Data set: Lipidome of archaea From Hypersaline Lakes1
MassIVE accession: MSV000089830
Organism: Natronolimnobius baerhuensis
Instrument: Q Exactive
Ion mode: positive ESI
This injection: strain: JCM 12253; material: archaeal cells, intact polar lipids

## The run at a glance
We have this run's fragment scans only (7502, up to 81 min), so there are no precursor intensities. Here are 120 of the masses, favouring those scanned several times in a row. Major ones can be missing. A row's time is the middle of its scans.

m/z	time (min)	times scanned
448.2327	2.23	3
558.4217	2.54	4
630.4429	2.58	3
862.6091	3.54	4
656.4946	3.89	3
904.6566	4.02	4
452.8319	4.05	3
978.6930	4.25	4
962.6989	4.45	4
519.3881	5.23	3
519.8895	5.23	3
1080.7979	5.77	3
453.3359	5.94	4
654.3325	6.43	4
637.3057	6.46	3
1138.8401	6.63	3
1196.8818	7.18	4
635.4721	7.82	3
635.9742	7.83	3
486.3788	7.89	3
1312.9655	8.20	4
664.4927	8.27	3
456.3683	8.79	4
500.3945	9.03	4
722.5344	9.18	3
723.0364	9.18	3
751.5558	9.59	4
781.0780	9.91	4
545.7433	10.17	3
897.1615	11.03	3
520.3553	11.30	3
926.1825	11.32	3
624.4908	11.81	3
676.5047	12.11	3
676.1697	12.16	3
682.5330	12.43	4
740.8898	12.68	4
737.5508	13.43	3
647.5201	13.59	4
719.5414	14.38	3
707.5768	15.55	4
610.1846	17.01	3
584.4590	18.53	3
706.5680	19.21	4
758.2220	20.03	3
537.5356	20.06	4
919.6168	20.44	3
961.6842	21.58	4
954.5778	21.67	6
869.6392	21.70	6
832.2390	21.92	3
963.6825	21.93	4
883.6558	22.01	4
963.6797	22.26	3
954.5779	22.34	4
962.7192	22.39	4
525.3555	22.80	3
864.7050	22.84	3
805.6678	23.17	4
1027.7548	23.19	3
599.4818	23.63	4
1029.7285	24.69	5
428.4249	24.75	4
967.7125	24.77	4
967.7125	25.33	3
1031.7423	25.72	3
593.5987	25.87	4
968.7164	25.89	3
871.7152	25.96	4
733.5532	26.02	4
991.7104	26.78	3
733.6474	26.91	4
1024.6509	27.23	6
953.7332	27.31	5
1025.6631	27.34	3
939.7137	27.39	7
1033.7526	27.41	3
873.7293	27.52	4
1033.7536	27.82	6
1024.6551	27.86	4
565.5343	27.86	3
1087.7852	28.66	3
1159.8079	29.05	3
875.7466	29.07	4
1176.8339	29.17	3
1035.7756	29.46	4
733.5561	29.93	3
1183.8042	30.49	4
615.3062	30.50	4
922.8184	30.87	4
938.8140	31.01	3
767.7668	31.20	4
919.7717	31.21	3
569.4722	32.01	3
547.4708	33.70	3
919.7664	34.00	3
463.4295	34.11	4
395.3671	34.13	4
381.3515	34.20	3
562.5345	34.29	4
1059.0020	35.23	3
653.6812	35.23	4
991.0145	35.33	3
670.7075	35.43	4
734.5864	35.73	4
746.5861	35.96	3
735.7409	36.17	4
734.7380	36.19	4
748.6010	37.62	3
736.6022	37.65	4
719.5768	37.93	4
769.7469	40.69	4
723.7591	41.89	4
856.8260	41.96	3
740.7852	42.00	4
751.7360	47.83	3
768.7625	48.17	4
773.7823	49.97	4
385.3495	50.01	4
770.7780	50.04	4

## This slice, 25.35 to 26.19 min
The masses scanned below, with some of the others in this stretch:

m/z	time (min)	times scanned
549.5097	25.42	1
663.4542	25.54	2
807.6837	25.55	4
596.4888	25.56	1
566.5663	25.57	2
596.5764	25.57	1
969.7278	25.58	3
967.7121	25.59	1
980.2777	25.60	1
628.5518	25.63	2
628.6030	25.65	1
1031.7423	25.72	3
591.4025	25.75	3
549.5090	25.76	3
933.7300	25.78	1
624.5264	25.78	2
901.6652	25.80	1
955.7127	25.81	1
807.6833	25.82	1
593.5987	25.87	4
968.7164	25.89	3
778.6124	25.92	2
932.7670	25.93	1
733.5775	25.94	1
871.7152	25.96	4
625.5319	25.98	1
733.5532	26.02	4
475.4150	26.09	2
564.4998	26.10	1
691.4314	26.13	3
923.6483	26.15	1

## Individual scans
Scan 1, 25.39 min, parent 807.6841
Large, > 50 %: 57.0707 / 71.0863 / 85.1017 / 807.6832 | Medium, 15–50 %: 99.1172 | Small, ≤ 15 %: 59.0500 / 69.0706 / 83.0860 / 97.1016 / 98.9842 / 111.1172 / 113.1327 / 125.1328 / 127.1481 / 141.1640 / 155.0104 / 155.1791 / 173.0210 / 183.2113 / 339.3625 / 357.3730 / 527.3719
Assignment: Assigned ions: 85.1017 C6H13+, 71.0863 C5H11+, 57.0707 C4H9+. [M+H]+ of C46H95O8P; a weak lead is 3-[glycerolylphosphonyl]-[1,2-di-phytanyl]glycerol, CC(C)CCCC(C)CCCC(C)CCCC(C)CCOCC(COP(=O)(O)OCC(O)CO)OCCC(C)CCCC(C)CCCC(C)CCCC(C)C or something close to it. (p = 0.51).
Structure candidates for C46H95O8P [M+H]+, most likely first: 3-[glycerolylphosphonyl]-[1,2-di-phytanyl]glycerol, CC(C)CCCC(C)CCCC(C)CCCC(C)CCOCC(COP(=O)(O)OCC(O)CO)OCCC(C)CCCC(C)CCCC(C)CCCC(C)C: 42%; something else: 58%

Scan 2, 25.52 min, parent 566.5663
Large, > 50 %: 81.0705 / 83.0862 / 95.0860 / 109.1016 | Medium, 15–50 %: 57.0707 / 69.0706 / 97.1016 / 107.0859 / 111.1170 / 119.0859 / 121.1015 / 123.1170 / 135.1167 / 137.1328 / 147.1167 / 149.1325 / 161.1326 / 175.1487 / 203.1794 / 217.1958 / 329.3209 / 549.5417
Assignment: The ion is best explained as C40H72N+.

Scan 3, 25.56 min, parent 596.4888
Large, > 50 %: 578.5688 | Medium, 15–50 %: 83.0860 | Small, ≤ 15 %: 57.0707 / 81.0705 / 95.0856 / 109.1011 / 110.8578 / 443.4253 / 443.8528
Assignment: Peaks explained: 95.0856 C7H11+, 83.0860 C6H11+. Best ion formula, uncertain: C35H66NO6+. Some main peaks are unassigned, so the spectrum may be mixed.

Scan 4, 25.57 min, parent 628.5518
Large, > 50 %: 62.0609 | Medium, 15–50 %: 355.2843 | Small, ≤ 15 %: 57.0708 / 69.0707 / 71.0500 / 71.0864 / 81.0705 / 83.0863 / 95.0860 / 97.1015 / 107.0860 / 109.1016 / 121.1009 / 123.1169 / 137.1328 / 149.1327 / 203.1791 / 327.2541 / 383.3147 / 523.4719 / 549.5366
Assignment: Ion formula C37H74NO6+; adduct and structure open. (p = 0.99) Likely class: Glycerolipids.

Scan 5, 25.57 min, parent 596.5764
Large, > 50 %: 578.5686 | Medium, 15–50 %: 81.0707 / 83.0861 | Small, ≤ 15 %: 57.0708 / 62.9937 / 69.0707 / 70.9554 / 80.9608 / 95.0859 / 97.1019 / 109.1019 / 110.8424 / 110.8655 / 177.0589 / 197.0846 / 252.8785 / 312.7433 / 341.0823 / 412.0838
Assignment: Best ion formula, uncertain: C41H74NO+. (p = 0.84)

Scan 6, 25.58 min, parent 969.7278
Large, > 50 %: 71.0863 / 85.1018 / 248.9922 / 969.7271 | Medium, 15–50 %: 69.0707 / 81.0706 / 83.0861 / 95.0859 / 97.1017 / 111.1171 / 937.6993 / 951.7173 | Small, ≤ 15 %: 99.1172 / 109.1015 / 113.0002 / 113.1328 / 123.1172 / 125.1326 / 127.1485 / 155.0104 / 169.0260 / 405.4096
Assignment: By mass alone: 111.1171 C8H15+, 97.1017 C7H13+, 85.1018 C6H13+, 83.0861 C6H11+, 71.0863 C5H11+.

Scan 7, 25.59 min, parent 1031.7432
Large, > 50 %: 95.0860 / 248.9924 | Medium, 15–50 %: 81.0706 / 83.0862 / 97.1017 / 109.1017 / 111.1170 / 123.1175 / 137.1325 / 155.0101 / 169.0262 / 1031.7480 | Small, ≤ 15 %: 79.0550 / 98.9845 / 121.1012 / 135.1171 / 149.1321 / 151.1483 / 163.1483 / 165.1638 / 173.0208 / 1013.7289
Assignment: By mass alone: 109.1017 C8H13+, 97.1017 C7H13+, 95.0860 C7H11+, 83.0862 C6H11+, 81.0706 C6H9+.

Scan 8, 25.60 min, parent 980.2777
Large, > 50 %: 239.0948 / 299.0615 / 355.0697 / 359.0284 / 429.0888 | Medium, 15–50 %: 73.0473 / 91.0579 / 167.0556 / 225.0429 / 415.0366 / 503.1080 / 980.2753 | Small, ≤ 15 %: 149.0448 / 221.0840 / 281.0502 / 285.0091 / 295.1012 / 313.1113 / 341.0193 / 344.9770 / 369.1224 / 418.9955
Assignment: Likely siloxane background ion. (p = 0.95)

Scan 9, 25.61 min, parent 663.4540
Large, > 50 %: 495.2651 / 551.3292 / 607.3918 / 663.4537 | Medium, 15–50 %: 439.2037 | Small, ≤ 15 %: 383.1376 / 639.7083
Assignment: Peaks explained: 607.3918 C38H56O4P+, 551.3292 C34H48O4P+, 439.2037 C26H32O4P+. Tris(2,4-di-tert-butylphenyl)phosphate, C42H63O4P, [M+H]+, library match (level 2). SMILES CC(C)(C)c1ccc(OP(=O)(Oc2ccc(C(C)(C)C)cc2C(C)(C)C)Oc2ccc(C(C)(C)C)cc2C(C)(C)C)c(C(C)(C)C)c1

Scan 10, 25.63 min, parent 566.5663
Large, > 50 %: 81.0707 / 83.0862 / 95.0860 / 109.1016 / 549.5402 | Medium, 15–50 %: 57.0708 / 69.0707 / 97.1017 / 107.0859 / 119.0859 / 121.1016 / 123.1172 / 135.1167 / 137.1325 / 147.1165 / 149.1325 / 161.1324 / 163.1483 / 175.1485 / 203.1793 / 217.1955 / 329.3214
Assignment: Peaks explained: 83.0862 C6H11+, 81.0707 C6H9+. Level 4: C40H72N+.

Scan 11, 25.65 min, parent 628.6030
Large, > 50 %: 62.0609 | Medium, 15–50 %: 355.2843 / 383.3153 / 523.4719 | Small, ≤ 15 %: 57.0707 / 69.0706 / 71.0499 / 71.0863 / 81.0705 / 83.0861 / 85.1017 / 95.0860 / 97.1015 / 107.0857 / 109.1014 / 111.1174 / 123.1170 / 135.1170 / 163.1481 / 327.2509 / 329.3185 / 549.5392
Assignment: Ranked ion formulas (unconfirmed): C42H78NO2+, score 0.59. By mass alone: 109.1014 C8H13+, 95.0860 C7H11+, 83.0861 C6H11+, 81.0705 C6H9+, 62.0609 C2H8NO+.

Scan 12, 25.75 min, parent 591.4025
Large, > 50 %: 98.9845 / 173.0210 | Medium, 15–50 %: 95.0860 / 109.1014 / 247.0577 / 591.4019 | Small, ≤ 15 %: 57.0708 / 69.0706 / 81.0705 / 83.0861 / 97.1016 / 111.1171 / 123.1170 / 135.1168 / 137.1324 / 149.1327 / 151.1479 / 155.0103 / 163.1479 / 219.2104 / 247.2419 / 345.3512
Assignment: Assigned ions: 173.0210 C3H10O6P+, 98.9845 H4O4P+. Best ion formula, uncertain: C31H60O8P+. (p = 0.56)

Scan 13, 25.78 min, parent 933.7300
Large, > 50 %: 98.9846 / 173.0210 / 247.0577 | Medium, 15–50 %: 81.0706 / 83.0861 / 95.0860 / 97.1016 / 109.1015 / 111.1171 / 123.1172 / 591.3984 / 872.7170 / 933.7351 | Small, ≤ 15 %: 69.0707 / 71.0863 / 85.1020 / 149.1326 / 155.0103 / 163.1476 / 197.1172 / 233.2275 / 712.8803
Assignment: By mass alone: 123.1172 C9H15+, 109.1015 C8H13+, 95.0860 C7H11+, 83.0861 C6H11+, 81.0706 C6H9+.

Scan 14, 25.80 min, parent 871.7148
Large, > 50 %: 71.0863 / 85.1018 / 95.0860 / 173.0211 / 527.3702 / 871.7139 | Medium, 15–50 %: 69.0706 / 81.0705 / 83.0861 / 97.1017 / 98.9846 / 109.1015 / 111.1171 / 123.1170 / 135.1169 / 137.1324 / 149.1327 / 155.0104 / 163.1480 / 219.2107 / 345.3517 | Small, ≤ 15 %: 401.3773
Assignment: By mass alone: 109.1015 C8H13+, 95.0860 C7H11+, 85.1018 C6H13+, 81.0705 C6H9+, 71.0863 C5H11+.

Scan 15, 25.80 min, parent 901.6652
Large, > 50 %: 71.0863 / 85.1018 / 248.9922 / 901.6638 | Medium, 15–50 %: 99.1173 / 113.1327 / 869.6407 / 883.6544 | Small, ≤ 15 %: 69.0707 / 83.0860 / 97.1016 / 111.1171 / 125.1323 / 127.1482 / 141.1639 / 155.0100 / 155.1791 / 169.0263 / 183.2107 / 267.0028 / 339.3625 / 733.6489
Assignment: Neutral losses: CH4O to 869.6407. By mass alone: 113.1327 C8H17+, 99.1173 C7H15+, 97.1016 C7H13+, 85.1018 C6H13+, 71.0863 C5H11+.

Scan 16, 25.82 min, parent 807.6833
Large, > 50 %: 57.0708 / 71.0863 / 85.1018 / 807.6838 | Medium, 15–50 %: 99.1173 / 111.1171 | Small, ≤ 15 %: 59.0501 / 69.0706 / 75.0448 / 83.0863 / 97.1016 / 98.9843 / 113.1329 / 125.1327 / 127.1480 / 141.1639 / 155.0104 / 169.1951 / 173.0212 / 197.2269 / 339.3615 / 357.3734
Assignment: [M+H]+ of C46H95O8P; a weak lead is 3-[glycerolylphosphonyl]-[1,2-di-phytanyl]glycerol, CC(C)CCCC(C)CCCC(C)CCCC(C)CCOCC(COP(=O)(O)OCC(O)CO)OCCC(C)CCCC(C)CCCC(C)CCCC(C)C or something close to it. (p = 0.51).
Structure candidates for C46H95O8P [M+H]+, most likely first: 3-[glycerolylphosphonyl]-[1,2-di-phytanyl]glycerol, CC(C)CCCC(C)CCCC(C)CCCC(C)CCOCC(COP(=O)(O)OCC(O)CO)OCCC(C)CCCC(C)CCCC(C)CCCC(C)C: 42%; something else: 58%

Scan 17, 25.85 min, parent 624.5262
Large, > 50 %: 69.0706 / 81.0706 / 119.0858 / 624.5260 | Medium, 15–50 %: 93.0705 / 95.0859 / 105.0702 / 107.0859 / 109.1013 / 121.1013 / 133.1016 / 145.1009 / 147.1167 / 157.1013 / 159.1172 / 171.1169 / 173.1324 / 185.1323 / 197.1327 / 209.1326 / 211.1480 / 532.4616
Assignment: By mass alone: 121.1013 C9H13+, 119.0858 C9H11+, 95.0859 C7H11+, 81.0706 C6H9+, 69.0706 C5H9+.

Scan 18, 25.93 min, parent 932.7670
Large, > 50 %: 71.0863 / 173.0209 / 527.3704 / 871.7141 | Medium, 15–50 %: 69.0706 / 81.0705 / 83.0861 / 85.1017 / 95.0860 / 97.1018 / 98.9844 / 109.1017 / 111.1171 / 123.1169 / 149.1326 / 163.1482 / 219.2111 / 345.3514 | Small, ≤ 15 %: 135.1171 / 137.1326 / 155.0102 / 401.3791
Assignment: By mass alone: 109.1017 C8H13+, 95.0860 C7H11+, 85.1017 C6H13+, 81.0705 C6H9+, 71.0863 C5H11+.

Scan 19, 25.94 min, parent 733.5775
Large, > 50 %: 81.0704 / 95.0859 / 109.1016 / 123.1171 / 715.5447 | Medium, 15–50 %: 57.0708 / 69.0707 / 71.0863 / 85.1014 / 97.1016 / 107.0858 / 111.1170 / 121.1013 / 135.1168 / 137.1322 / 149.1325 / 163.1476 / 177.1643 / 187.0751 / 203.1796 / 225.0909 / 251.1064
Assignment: By mass alone: 123.1171 C9H15+, 121.1013 C9H13+, 109.1016 C8H13+, 95.0859 C7H11+, 81.0704 C6H9+.

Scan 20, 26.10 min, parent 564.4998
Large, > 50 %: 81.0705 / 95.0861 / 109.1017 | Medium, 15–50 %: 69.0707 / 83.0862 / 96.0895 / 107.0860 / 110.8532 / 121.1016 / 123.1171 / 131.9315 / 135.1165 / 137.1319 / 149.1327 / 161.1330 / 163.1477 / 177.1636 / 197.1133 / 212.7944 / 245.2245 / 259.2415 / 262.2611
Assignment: Best ion formula, uncertain: C35H66NO4+. (p = 0.57)

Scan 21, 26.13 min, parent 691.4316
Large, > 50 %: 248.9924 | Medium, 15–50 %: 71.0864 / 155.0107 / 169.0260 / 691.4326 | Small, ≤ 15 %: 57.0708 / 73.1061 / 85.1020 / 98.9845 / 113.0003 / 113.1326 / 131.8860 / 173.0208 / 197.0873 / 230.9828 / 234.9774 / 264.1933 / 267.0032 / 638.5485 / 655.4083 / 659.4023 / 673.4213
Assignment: Best ion formula, uncertain: C32H69O11P2+. (p = 0.58).
Structure candidates for C32H68O11P2 [M+H]+, most likely first: COP(=O)(O)OCC(O)COP(=O)(O)OCC(COCCC(C)CCCC(C)CCCC(C)C)OCCC(C)CCCC(C)C (in silico): 12%; something else: 88%

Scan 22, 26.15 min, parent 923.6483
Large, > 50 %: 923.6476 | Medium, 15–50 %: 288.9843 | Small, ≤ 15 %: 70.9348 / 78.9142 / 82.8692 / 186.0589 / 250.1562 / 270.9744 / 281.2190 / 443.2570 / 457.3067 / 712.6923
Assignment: Best ion formula, uncertain: C47H98NaO11P2+. Another ion of the same compound would help confirm this.

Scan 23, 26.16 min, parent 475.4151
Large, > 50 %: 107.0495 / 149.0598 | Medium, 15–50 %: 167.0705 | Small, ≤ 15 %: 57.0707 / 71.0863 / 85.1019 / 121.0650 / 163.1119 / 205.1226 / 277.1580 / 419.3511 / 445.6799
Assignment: Ion formula C31H55O3+; adduct and structure open. (p = 1.00)

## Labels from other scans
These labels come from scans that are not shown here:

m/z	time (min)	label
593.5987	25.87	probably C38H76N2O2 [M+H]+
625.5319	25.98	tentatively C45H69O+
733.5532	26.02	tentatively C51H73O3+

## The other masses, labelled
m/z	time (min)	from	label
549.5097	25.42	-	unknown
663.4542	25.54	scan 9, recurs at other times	putatively Tris(2,4-di-tert-butylphenyl)phosphate, C42H63O4P [M+H]+, usually a lab contaminant (perhaps background, or a peak's tail)
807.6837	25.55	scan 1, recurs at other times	tentatively 3-[glycerolylphosphonyl]-[1,2-di-phytanyl]glycerol or an isomer, C46H95O8P [M+H]+ (perhaps background, or a peak's tail)
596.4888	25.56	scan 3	tentatively C35H66NO6+ (the spectrum may be mixed)
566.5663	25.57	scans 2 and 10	C40H72N+
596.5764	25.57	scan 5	tentatively C41H74NO+
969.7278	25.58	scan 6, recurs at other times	unknown (perhaps background, or a peak's tail)
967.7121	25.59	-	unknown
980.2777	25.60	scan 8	probably a siloxane background ion
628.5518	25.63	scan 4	C37H74NO6+
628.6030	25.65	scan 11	unknown
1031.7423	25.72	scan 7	unknown
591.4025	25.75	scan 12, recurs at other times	tentatively C31H60O8P+ (perhaps background, or a peak's tail)
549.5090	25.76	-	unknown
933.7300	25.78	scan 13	unknown
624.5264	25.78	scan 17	unknown
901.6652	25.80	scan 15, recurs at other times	unknown (perhaps background, or a peak's tail)
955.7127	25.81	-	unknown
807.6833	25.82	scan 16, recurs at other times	tentatively 3-[glycerolylphosphonyl]-[1,2-di-phytanyl]glycerol or an isomer, C46H95O8P [M+H]+ (perhaps background, or a peak's tail)
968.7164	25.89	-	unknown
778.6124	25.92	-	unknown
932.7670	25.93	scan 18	unknown
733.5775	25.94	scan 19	unknown
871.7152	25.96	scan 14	unknown
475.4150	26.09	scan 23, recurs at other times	C31H55O3+ (perhaps background, or a peak's tail)
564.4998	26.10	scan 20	tentatively C35H66NO4+
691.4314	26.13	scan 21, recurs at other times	tentatively C32H69O11P2+ (perhaps background, or a peak's tail)
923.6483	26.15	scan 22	tentatively C47H98NaO11P2+